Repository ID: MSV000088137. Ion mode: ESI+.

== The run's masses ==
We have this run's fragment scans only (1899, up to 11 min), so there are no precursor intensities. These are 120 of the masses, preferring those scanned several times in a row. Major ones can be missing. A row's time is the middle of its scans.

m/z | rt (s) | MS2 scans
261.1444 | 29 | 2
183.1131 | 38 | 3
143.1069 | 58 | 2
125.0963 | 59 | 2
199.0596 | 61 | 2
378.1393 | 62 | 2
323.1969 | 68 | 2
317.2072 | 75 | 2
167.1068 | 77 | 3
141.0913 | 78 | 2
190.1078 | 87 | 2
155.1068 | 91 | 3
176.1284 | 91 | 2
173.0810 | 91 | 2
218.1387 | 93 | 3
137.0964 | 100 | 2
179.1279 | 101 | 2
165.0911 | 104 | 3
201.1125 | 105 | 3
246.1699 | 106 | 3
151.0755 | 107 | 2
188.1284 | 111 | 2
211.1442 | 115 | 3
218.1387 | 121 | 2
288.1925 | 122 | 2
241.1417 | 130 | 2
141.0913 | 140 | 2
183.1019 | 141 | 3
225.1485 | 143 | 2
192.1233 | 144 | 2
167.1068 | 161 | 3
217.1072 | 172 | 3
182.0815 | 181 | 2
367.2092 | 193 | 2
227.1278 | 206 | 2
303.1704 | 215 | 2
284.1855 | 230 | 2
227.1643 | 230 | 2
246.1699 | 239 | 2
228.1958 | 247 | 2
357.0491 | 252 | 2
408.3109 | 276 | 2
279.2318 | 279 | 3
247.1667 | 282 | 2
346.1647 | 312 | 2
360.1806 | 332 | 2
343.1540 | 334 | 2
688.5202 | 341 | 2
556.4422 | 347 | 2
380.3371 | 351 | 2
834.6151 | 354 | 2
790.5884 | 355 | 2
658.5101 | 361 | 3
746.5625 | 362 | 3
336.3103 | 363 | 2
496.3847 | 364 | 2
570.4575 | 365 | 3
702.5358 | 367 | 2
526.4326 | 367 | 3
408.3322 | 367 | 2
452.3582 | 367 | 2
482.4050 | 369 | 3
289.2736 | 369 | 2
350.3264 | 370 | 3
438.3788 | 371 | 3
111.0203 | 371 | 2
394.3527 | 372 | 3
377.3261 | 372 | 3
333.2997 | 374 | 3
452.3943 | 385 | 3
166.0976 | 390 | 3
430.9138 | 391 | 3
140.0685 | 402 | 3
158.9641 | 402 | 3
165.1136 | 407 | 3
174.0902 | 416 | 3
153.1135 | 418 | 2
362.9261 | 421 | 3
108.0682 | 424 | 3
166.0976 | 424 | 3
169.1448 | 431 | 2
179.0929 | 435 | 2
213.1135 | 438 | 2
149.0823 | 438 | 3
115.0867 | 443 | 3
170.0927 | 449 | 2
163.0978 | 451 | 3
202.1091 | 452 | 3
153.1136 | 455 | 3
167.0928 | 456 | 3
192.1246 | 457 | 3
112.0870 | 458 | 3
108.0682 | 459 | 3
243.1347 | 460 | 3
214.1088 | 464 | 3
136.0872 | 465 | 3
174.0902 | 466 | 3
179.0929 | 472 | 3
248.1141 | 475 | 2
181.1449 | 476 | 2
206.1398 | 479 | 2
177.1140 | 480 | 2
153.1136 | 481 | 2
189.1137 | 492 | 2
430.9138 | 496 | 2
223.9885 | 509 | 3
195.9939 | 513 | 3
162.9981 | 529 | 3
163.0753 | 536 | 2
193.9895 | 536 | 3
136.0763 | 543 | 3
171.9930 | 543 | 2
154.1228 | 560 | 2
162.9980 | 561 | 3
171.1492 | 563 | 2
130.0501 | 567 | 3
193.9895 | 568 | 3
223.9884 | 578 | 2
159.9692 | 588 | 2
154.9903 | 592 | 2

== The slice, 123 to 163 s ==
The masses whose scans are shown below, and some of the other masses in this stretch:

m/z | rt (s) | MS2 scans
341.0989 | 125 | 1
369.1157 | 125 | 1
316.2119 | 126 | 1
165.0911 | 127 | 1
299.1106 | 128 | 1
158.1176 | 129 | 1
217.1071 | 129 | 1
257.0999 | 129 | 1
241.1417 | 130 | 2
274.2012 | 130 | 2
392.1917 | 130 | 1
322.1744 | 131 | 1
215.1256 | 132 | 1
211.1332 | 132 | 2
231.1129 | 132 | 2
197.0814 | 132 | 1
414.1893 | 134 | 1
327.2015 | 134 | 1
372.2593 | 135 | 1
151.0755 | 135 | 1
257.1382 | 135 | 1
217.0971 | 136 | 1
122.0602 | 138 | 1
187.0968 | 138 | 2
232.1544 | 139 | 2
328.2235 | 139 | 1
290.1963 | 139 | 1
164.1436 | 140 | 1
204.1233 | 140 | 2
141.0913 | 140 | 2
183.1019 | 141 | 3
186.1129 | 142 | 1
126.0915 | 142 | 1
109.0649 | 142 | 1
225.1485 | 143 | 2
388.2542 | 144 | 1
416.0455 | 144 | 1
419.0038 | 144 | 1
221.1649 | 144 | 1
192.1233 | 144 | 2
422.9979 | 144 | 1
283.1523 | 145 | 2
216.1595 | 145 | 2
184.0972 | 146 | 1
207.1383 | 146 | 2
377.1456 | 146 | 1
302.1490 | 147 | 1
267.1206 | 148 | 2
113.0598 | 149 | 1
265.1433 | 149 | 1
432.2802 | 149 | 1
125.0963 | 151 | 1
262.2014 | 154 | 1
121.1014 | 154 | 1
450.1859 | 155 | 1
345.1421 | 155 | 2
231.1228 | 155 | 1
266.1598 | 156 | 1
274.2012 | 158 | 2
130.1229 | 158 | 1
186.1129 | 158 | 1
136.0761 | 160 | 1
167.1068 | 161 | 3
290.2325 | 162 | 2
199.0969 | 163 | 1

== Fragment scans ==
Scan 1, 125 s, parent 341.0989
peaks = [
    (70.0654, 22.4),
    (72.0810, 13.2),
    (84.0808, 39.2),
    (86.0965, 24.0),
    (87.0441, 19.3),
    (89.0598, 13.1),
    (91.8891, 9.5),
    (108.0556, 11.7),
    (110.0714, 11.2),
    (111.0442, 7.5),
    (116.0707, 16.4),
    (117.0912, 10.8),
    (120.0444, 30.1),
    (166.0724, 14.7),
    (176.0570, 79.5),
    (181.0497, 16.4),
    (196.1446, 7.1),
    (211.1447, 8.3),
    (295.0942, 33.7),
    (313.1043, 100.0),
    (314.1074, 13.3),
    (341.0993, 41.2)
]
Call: Likely formula C15H12N6O4 ([M+H]+, ion C15H13N6O4+). (p = 0.73). Likely class: Pteridines and derivatives.
Annotated peaks:
- 341.0993 C15H13N6O4+ precursor
- 313.1043 C14H13N6O3+
- 295.0942 C14H11N6O2+
- 181.0497 C9H9O4+
- 176.0570 C7H6N5O+
- 166.0724 C6H8N5O+
- 120.0444 C7H6NO+
- 111.0442 C6H7O2+
- 110.0714 C5H8N3+
- 108.0556 C5H6N3+
- 87.0441 C4H7O2+
Chance of each structure for C15H12N6O4 [M+H]+:
- Nc1nc2ncc(CN(C=O)c3ccc(C(=O)O)cc3)nc2c(=O)[nH]1 0.44
- Nc1nc2ncc(CNc3ccc(C(=O)C(=O)O)cc3)nc2c(=O)[nH]1 0.12
- Nc1nc2ncc(CNc3ccc(C(=O)OC=O)cc3)nc2c(=O)[nH]1 (in silico) 0.03
- not listed 0.41

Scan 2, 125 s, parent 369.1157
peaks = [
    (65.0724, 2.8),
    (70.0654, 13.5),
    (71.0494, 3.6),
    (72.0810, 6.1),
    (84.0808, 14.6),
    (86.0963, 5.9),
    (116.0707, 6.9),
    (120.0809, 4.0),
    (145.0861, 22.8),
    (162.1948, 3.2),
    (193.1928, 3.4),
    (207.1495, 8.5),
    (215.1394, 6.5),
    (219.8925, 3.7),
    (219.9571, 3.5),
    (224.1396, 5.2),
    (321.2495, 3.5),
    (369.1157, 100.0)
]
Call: Low-mass fragments fit 145.0861 C7H13O3+, 120.0809 C8H10N+, 116.0707 C5H10NO2+, 86.0963 C5H12N+, 84.0808 C5H10N+, 72.0810 C4H10N+, 71.0494 C4H7O+, 70.0654 C4H8N+.

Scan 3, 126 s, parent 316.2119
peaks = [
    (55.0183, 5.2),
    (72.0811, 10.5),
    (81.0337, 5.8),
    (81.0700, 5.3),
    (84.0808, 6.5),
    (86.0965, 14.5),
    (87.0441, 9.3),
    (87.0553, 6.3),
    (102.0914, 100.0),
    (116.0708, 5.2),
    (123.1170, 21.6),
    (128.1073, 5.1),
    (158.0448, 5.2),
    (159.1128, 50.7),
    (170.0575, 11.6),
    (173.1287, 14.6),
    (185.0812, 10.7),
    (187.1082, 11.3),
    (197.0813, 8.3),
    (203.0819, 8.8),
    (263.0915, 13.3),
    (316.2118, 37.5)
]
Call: Ion formula probably C16H30NO5+. This scan alone may not settle the call. (p = 0.69).
Annotated peaks:
- 316.2118 C16H30NO5+ precursor
- 185.0812 C9H13O4+
- 170.0575 C8H10O4+•
- 158.0448 C6H8NO4+
- 128.1073 C7H14NO+
- 123.1170 C9H15+
- 116.0708 C5H10NO2+
- 102.0914 C5H12NO+
- 87.0441 C4H7O2+
- 86.0965 C5H12N+
- 84.0808 C5H10N+
- 81.0700 C6H9+
- 81.0337 C5H5O+
- 72.0811 C4H10N+
- 55.0183 C3H3O+

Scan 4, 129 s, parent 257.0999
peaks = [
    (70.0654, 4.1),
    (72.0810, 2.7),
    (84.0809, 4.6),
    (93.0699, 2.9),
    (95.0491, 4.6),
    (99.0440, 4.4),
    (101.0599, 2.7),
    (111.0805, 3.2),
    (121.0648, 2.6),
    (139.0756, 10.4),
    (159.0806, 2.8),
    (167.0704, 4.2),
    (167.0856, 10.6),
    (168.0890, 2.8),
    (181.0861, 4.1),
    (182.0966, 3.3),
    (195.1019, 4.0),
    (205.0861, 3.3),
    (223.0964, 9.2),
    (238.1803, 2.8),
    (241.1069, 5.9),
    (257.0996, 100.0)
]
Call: Low-mass fragments fit 121.0648 C8H9O+, 111.0805 C7H11O+, 101.0599 C5H9O2+, 99.0440 C5H7O2+, 95.0491 C6H7O+, 93.0699 C7H9+, 84.0809 C5H10N+, 72.0810 C4H10N+, 70.0654 C4H8N+.

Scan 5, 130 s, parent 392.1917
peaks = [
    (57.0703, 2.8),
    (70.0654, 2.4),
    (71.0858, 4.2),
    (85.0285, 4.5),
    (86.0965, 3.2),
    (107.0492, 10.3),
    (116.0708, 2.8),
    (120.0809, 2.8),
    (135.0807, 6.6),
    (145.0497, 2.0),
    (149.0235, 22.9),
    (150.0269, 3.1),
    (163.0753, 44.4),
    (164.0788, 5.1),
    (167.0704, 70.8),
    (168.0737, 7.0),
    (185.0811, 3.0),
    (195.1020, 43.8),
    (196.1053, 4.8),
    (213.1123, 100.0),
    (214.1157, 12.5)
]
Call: Tentatively Dihydrosyringin, COc1cc(CCCO)cc(OC)c1OC1OC(CO)C(O)C(O)C1O or a related isomer (C17H26O9, [M+NH4]+). (p = 0.62). Likely class: Organooxygen compounds.
Annotated peaks:
- 213.1123 C11H17O4+
- 195.1020 C11H15O3+
- 167.0704 C9H11O3+
- 163.0753 C10H11O2+
- 149.0235 C8H5O3+
- 135.0807 C9H11O+
- 107.0492 C7H7O+
- 85.0285 C4H5O2+
- 71.0858 C5H11+

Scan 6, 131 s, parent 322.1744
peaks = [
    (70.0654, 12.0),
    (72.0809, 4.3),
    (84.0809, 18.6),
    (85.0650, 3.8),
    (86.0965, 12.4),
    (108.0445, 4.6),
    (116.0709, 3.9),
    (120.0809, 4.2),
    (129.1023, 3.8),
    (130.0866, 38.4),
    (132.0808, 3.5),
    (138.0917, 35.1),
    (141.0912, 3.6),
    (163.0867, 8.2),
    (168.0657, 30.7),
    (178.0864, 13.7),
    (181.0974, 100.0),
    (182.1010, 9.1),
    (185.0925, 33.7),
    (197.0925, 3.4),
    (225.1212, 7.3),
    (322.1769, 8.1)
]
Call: Low-mass fragments fit 168.0657 C8H10NO3+, 138.0917 C8H12NO+, 130.0866 C6H12NO2+, 86.0965 C5H12N+, 84.0809 C5H10N+, 70.0654 C4H8N+.

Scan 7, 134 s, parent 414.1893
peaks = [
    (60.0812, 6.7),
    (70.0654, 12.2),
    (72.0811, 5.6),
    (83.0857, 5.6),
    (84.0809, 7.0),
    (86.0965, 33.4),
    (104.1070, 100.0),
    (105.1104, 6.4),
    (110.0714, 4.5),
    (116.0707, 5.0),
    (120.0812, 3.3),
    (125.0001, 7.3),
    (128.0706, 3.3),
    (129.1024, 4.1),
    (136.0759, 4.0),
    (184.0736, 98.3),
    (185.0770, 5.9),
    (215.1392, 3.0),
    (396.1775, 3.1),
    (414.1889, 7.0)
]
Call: Tentatively the lipid LPC 8:1;O2 (C16H32NO9P, [M+H]+). (p = 0.90).
Annotated peaks:
- 414.1889 C16H33NO9P+ precursor
- 184.0736 C5H15NO4P+
- 136.0759 C8H10NO+
- 125.0001 C2H6O4P+
- 116.0707 C5H10NO2+
- 104.1070 C5H14NO+
- 86.0965 C5H12N+
- 84.0809 C5H10N+
- 83.0857 C6H11+
- 72.0811 C4H10N+
- 70.0654 C4H8N+
- 60.0812 C3H10N+

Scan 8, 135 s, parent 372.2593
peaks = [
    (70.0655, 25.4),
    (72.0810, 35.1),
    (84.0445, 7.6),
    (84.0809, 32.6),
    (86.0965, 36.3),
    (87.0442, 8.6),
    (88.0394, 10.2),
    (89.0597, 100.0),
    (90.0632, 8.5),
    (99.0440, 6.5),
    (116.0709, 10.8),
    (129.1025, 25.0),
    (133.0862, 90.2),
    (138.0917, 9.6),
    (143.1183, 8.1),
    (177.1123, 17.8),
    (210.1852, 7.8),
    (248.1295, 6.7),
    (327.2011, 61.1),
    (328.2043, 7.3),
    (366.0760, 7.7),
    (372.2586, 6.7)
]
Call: The ion is C16H38NO8+. (p = 0.94). Likely class: Organooxygen compounds. This scan alone may not settle the call.
Annotated peaks:
- 372.2586 C16H38NO8+ precursor
- 327.2011 C14H31O8+
- 210.1852 C13H24NO+
- 177.1123 C8H17O4+
- 133.0862 C6H13O3+
- 99.0440 C5H7O2+
- 89.0597 C4H9O2+
- 87.0442 C4H7O2+

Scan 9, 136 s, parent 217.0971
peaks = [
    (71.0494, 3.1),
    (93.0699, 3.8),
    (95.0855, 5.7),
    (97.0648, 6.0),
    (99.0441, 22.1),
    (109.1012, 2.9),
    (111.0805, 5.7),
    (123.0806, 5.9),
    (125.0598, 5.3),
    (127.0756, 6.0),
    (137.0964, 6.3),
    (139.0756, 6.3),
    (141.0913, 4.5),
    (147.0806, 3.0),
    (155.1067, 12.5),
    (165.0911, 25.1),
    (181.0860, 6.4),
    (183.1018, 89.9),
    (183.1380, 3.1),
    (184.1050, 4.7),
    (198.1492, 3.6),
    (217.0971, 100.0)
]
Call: Low-mass fragments fit 155.1067 C9H15O2+, 137.0964 C9H13O+, 125.0598 C7H9O2+, 123.0806 C8H11O+, 111.0805 C7H11O+, 99.0441 C5H7O2+, 97.0648 C6H9O+, 95.0855 C7H11+.

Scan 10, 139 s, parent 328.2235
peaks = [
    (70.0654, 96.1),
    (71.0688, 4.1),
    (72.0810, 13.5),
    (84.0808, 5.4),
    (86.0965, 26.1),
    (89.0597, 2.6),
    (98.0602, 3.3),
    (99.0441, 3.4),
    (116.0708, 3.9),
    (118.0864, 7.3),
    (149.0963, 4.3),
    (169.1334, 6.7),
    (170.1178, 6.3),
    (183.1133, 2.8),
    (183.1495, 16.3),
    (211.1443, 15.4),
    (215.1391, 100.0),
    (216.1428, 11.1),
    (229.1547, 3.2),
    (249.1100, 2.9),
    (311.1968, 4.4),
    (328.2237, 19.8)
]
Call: Likely formula C16H29N3O4 ([M+H]+, ion C16H30N3O4+). (p = 0.98).
Annotated peaks:
- 328.2237 C16H30N3O4+ precursor
- 311.1968 C16H27N2O4+
- 215.1391 C10H19N2O3+
- 211.1443 C11H19N2O2+
- 183.1495 C10H19N2O+
- 170.1178 C9H16NO2+
- 169.1334 C9H17N2O+
- 149.0963 C10H13O+
- 118.0864 C5H12NO2+
- 86.0965 C5H12N+
- 84.0808 C5H10N+
- 72.0810 C4H10N+
- 70.0654 C4H8N+
Chance of each structure for C16H29N3O4 [M+H]+:
- Ile-Pro-Val, CCC(C)C(N)C(=O)N1CCCC1C(=O)NC(C(=O)O)C(C)C 0.28
- Leu-Pro-Val, CC(C)CC(N)C(=O)N1CCCC1C(=O)NC(C(=O)O)C(C)C 0.10
- CCC(C)C(NC(=O)C1CCCN1C(=O)C(N)C(C)C)C(=O)O 0.03
- not listed 0.59

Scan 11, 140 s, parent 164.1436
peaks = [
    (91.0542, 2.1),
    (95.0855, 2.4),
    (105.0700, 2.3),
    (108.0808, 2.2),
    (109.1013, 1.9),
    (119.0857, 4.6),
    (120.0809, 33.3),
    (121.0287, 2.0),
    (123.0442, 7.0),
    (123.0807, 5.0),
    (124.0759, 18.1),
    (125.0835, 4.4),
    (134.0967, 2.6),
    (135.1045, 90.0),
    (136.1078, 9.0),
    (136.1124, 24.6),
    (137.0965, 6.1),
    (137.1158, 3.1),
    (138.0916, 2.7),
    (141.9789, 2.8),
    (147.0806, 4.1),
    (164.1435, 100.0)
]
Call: [M+H]+ of C11H17N; best candidate, uncertain: N,N-diethyl-3-methylaniline, CCN(CC)c1cccc(C)c1. (p = 0.53).
Annotated peaks:
- 164.1435 C11H18N+ precursor
- 136.1124 C9H14N+
- 135.1045 C9H13N+•
- 120.0809 C8H10N+
- 119.0857 C9H11+
Chance of each structure for C11H17N [M+H]+:
- N,N-diethyl-3-methylaniline, CCN(CC)c1cccc(C)c1 0.53
- N,N-diethyl-4-methylaniline, CCN(CC)c1ccc(C)cc1 0.04
- not listed 0.43

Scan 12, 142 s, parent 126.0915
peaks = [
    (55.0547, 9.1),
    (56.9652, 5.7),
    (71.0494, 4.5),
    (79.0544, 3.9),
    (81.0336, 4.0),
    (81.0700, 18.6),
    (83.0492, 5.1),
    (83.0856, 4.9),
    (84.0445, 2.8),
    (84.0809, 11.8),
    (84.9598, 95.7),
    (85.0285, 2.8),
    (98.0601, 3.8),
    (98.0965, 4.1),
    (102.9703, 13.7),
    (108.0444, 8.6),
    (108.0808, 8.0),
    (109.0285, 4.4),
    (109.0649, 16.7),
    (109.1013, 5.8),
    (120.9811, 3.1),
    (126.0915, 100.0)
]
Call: The ion is C7H12NO+.

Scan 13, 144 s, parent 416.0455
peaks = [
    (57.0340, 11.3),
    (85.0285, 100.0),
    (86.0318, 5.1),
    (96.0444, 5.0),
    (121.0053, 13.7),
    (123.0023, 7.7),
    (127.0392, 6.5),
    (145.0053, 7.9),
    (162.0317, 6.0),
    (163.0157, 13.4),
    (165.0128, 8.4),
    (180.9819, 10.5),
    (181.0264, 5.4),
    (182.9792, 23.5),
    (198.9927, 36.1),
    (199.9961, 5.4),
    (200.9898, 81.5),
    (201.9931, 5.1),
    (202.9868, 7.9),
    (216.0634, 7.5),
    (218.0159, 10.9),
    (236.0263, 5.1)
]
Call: Tentatively Sucralose, OCC1OC(OC2(CCl)OC(CCl)C(O)C2O)C(O)C(O)C1Cl or a related isomer (C12H19Cl3O8, [M+NH4]+). What was isolated is the M+2 isotope of that ion. (p = 0.63)

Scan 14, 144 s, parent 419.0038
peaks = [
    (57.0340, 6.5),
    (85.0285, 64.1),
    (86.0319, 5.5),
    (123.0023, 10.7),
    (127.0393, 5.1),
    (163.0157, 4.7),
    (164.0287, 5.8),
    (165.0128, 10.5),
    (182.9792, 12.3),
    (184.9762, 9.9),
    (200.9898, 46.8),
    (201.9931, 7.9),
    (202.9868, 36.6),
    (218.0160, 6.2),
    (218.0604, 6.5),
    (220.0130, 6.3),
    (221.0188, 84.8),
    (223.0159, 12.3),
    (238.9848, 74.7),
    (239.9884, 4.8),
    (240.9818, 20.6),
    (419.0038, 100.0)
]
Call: [M+Na]+ of C12H19Cl3O8; probably Sucralose, OCC1OC(OC2(CCl)OC(CCl)C(O)C2O)C(O)C(O)C1Cl or a near isomer. (p = 0.85). Likely class: Organooxygen compounds.
Annotated peaks:
- 419.0038 C12H19Cl3NaO8+ precursor
- 240.9818 C11H7Cl2O2+
- 238.9848 C6H10Cl2NaO4+
- 223.0159 C11H8ClO3+
- 221.0188 C6H11ClNaO5+
- 127.0393 C6H7O3+
- 85.0285 C4H5O2+
- 57.0340 C3H5O+

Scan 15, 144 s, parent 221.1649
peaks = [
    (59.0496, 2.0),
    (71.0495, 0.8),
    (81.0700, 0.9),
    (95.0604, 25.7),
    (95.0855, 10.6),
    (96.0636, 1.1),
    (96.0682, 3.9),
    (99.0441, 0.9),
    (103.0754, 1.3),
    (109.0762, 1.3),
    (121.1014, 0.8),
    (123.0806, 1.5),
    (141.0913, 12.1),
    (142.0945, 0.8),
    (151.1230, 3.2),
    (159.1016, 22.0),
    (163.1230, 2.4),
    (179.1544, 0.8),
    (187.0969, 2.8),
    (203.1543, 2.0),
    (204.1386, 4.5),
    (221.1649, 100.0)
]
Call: Likely formula C13H20N2O ([M+H]+, ion C13H21N2O+). (p = 0.80).
Annotated peaks:
- 221.1649 C13H21N2O+ precursor
- 204.1386 C13H18NO+
- 203.1543 C13H19N2+
- 163.1230 C10H15N2+
- 151.1230 C9H15N2+
- 123.0806 C8H11O+
- 109.0762 C6H9N2+
- 95.0855 C7H11+
- 95.0604 C5H7N2+
- 59.0496 C3H7O+

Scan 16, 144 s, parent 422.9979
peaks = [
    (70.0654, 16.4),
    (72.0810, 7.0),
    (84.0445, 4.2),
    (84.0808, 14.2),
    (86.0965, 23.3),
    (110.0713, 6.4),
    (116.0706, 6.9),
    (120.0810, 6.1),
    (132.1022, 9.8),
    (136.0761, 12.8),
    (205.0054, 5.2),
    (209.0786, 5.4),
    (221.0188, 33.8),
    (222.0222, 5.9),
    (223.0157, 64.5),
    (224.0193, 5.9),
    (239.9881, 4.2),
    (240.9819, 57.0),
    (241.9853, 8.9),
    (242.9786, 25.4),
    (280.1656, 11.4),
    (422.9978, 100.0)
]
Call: Low-mass fragments fit 136.0761 C8H10NO+, 132.1022 C6H14NO2+, 120.0810 C8H10N+, 116.0706 C5H10NO2+, 110.0713 C5H8N3+, 86.0965 C5H12N+, 84.0808 C5H10N+, 84.0445 C4H6NO+, 72.0810 C4H10N+, 70.0654 C4H8N+.

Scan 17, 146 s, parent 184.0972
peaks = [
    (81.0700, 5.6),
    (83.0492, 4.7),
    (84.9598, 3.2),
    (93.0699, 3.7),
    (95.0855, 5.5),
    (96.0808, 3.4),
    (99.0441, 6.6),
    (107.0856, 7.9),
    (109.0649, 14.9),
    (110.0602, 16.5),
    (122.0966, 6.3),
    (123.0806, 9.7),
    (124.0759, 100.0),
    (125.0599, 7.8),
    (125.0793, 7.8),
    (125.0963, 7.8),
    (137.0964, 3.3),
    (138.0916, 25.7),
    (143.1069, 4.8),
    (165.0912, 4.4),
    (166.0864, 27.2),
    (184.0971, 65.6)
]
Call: Likely formula C9H13NO3 ([M+H]+, ion C9H14NO3+). (p = 0.88).
Annotated peaks:
- 184.0971 C9H14NO3+ precursor
- 166.0864 C9H12NO2+
- 138.0916 C8H12NO+
- 125.0963 C8H13O+
- 125.0599 C7H9O2+
- 124.0759 C7H10NO+
- 123.0806 C8H11O+
- 122.0966 C8H12N+
- 110.0602 C6H8NO+
- 109.0649 C7H9O+
- 107.0856 C8H11+
- 99.0441 C5H7O2+
- 95.0855 C7H11+
- 83.0492 C5H7O+
- 81.0700 C6H9+
Chance of each structure for C9H13NO3 [M+H]+:
- CC1(C)OC(=O)C2C(=O)NCCC21 0.07
- O=C(O)CC12CCCN1C(=O)CC2 (in silico) 0.04
- not listed 0.89

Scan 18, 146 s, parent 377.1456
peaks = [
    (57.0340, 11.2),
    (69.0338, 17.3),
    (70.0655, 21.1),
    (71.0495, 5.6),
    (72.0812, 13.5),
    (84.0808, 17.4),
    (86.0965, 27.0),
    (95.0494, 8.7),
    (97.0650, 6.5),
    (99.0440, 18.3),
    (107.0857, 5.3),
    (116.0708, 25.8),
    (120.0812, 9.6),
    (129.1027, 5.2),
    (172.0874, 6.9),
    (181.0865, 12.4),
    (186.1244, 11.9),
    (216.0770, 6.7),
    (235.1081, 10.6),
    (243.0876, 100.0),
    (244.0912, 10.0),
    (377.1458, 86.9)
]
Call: Likely Riboflavin, Cc1cc2nc3c(=O)[nH]c(=O)nc-3n(CC(O)C(O)C(O)CO)c2cc1C (C17H20N4O6, [M+H]+). (p = 0.70).
Annotated peaks:
- 377.1458 C17H21N4O6+ precursor
- 243.0876 C12H11N4O2+ (*n1c2nc(=O)[nH]c(=O)c-2nc2cc(C)c(C)cc21)
- 235.1081 C12H15N2O3+
- 216.0770 C11H10N3O2+
- 186.1244 C8H16N3O2+
- 181.0865 C10H13O3+
- 172.0874 C10H10N3+
- 129.1027 C6H13N2O+
- 120.0812 C8H10N+
- 116.0708 C5H10NO2+
- 107.0857 C8H11+
- 99.0440 C5H7O2+
- 97.0650 C6H9O+
- 95.0494 C6H7O+
- 86.0965 C5H12N+
- 84.0808 C5H10N+
- 72.0812 C4H10N+
- 71.0495 C4H7O+
- 70.0655 C4H8N+
- 69.0338 C4H5O+
- 57.0340 C3H5O+
Chance of each structure for C17H20N4O6 [M+H]+:
- Riboflavin, Cc1cc2nc3c(=O)[nH]c(=O)nc-3n(CC(O)C(O)C(O)CO)c2cc1C 0.70
- Cc1cc2nc3[nH]c(=O)n(CC(O)C(O)C(O)CO)c(=O)c3nc2cc1C 0.10
- Cc1cc2nc(-c3nnco3)c(=O)n(CC(O)C(O)C(O)CO)c2cc1C 0.07
- Cc1cccc2c1nc1c(=O)n(C)c(=O)nc-1n2CC(O)C(O)C(O)CO 0.04
- not listed 0.09

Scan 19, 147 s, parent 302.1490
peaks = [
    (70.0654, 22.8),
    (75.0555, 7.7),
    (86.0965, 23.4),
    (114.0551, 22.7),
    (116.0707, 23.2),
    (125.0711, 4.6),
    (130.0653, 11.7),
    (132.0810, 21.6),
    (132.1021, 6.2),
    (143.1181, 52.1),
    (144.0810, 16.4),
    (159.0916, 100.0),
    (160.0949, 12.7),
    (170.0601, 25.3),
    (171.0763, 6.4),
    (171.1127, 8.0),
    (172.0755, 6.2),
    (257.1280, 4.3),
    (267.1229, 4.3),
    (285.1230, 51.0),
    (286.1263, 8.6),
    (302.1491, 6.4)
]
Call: [M+H]+ of C16H19N3O3; probably trp-pro, NC(Cc1c[nH]c2ccccc12)C(=O)N1CCCC1C(=O)O or a near isomer. (p = 0.80). Likely class: Carboxylic acids and derivatives.
Annotated peaks:
- 302.1491 C16H20N3O3+ precursor
- 285.1230 C16H17N2O3+
- 257.1280 C15H17N2O2+
- 172.0755 C11H10NO+
- 171.1127 C8H15N2O2+
- 171.0763 C7H11N2O3+
- 170.0601 C11H8NO+
- 159.0916 C10H11N2+
- 144.0810 C10H10N+
- 143.1181 C7H15N2O+
- 132.1021 C6H14NO2+
- 132.0810 C9H10N+
- 130.0653 C9H8N+
- 125.0711 C6H9N2O+
- 116.0707 C5H10NO2+
- 114.0551 C5H8NO2+
- 86.0965 C5H12N+
- 75.0555 C2H7N2O+
- 70.0654 C4H8N+

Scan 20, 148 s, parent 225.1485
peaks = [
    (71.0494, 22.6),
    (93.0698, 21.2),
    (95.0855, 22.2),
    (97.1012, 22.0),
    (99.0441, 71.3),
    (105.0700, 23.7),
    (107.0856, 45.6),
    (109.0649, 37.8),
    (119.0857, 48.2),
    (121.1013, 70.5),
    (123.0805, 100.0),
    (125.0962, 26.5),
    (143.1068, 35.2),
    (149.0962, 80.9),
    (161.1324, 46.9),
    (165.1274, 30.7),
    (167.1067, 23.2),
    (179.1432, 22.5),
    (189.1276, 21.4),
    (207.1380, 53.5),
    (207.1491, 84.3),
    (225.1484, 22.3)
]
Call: Likely formula C13H20O3 ([M+H]+, ion C13H21O3+). (p = 0.83).
Annotated peaks:
- 225.1484 C13H21O3+ precursor
- 207.1380 C13H19O2+
- 189.1276 C13H17O+
- 179.1432 C12H19O+
- 167.1067 C10H15O2+
- 165.1274 C11H17O+
- 161.1324 C12H17+
- 149.0962 C10H13O+
- 143.1068 C8H15O2+
- 125.0962 C8H13O+
- 123.0805 C8H11O+
- 121.1013 C9H13+
- 119.0857 C9H11+
- 109.0649 C7H9O+
- 107.0856 C8H11+
- 105.0700 C8H9+
- 99.0441 C5H7O2+
- 97.1012 C7H13+
- 95.0855 C7H11+
- 93.0698 C7H9+
- 71.0494 C4H7O+

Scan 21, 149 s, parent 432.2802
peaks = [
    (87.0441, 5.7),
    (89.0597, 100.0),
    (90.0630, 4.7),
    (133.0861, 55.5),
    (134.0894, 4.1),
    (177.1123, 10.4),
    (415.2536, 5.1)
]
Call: Likely Nonaethylene glycol, OCCOCCOCCOCCOCCOCCOCCOCCOCCO (C18H38O10, [M+NH4]+). (p = 0.87). Likely class: Organooxygen compounds.
Annotated peaks:
- 415.2536 C18H39O10+
- 177.1123 C8H17O4+ (*CCOCCOCCOCCO)
- 133.0861 C6H13O3+ (*CCOCCOCCO)
- 89.0597 C4H9O2+ (*CCOCCO)
- 87.0441 C4H7O2+
Chance of each structure for C18H38O10 [M+NH4]+:
- Nonaethylene glycol, OCCOCCOCCOCCOCCOCCOCCOCCOCCO 0.87
- not listed 0.13

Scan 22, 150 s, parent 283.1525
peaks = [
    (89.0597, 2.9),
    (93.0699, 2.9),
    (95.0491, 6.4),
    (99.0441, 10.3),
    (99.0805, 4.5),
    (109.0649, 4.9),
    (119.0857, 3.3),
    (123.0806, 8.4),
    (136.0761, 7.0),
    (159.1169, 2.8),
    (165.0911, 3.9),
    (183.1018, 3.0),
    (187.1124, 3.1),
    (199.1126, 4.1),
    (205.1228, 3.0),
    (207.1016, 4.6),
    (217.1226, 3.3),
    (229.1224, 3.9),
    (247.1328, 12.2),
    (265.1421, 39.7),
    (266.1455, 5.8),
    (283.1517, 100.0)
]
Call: Mass differences fit H2O to 265.1421, 2 H2O to 247.1328. Low-mass fragments fit 159.1169 C12H15+, 136.0761 C8H10NO+, 123.0806 C8H11O+, 119.0857 C9H11+, 109.0649 C7H9O+, 99.0805 C6H11O+, 99.0441 C5H7O2+, 95.0491 C6H7O+, 93.0699 C7H9+, 89.0597 C4H9O2+.

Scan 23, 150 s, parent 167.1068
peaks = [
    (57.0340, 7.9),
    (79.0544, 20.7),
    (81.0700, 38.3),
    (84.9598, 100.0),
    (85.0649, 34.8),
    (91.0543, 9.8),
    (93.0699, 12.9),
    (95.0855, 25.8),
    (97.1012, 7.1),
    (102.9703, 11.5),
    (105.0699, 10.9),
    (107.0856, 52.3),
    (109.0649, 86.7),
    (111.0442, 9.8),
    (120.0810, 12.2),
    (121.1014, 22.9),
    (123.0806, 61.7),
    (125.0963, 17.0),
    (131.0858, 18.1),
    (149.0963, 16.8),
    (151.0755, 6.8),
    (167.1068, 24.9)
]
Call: Mass differences fit 2 H2O to 131.0858, C2H2O to 125.0963, CH2O2 to 121.1014, C2H4O2 to 107.0856. Low-mass fragments fit 151.0755 C9H11O2+, 149.0963 C10H13O+, 125.0963 C8H13O+, 123.0806 C8H11O+, 121.1014 C9H13+, 120.0810 C8H10N+, 111.0442 C6H7O2+, 109.0649 C7H9O+, 107.0856 C8H11+, 105.0699 C8H9+, 97.1012 C7H13+, 95.0855 C7H11+, 93.0699 C7H9+, 91.0543 C7H7+, 85.0649 C5H9O+, 81.0700 C6H9+, 79.0544 C6H7+, 57.0340 C3H5O+.

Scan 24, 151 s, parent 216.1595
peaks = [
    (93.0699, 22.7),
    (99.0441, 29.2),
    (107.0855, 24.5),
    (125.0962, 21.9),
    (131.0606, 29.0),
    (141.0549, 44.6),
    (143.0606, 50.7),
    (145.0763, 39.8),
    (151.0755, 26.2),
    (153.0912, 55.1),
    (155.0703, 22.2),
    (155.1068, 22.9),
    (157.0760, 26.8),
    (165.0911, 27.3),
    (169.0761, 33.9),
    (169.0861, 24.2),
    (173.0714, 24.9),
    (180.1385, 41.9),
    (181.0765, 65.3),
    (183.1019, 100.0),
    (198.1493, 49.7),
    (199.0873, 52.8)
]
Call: Ion formula probably C11H22NO3+. Some main peaks are unassigned, so the spectrum may be mixed.

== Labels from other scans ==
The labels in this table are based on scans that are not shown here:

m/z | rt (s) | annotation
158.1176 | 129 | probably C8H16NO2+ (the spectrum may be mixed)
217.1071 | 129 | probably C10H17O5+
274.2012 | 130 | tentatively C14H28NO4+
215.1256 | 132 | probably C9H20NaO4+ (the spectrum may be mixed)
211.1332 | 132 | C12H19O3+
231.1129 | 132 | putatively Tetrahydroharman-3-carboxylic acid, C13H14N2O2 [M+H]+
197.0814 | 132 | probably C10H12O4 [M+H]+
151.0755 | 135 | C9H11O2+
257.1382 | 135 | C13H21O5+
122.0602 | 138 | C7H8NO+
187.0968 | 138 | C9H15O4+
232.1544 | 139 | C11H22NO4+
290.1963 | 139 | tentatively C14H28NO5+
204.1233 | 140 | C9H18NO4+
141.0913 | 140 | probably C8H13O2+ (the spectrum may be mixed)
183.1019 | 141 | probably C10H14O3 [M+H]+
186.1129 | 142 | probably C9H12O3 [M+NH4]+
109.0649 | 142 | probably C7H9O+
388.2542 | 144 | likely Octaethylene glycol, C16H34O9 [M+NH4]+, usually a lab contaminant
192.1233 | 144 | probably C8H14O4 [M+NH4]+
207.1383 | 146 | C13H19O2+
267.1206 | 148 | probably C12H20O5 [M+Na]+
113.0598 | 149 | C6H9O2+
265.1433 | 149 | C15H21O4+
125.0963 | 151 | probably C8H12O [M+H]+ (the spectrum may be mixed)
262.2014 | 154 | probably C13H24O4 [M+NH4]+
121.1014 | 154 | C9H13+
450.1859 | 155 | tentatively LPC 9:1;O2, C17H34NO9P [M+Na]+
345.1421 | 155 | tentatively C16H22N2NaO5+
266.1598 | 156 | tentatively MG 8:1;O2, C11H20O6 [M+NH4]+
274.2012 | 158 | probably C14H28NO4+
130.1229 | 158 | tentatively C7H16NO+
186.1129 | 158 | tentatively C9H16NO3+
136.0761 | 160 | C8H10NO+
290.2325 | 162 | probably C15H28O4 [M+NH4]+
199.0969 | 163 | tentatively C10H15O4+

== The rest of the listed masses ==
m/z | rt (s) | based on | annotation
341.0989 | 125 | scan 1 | probably C15H12N6O4 [M+H]+
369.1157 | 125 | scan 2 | unlabelled
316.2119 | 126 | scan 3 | tentatively C16H30NO5+
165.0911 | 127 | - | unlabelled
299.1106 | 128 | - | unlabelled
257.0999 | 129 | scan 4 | unlabelled
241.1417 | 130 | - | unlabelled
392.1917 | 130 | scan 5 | tentatively Dihydrosyringin or an isomer, C17H26O9 [M+NH4]+
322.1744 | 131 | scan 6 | unlabelled
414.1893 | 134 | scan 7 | tentatively LPC 8:1;O2, C16H32NO9P [M+H]+
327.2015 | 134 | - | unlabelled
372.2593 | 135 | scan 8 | probably C16H38NO8+
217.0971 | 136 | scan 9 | unlabelled
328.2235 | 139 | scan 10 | probably C16H29N3O4 [M+H]+
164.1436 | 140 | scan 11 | tentatively N,N-diethyl-3-methylaniline, C11H17N [M+H]+
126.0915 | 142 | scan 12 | probably C7H12NO+
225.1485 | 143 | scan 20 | probably C13H20O3 [M+H]+
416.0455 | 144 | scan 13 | perhaps an isotope peak of C12H23Cl3NO8+
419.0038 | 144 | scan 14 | likely Sucralose or an isomer, C12H19Cl3O8 [M+Na]+
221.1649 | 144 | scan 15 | probably C13H20N2O [M+H]+
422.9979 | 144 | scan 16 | unlabelled
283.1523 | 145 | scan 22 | unlabelled
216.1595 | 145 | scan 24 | tentatively C11H22NO3+ (the spectrum may be mixed)
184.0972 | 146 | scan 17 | probably C9H13NO3 [M+H]+
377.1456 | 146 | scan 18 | likely Riboflavin, C17H20N4O6 [M+H]+
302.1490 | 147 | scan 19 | likely trp-pro or an isomer, C16H19N3O3 [M+H]+
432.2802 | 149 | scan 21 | likely Nonaethylene glycol, C18H38O10 [M+NH4]+, usually a lab contaminant
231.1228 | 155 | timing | probably [M+H-H2O]+ of the molecule that gives 266.1598 (tentatively MG 8:1;O2)
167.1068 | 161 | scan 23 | unlabelled

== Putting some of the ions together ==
- At 156 s, 2 masses probably come from one molecule, tentatively MG 8:1;O2 (C11H20O6): 266.1598 [M+NH4]+ and 231.1228 [M+H-H2O]+.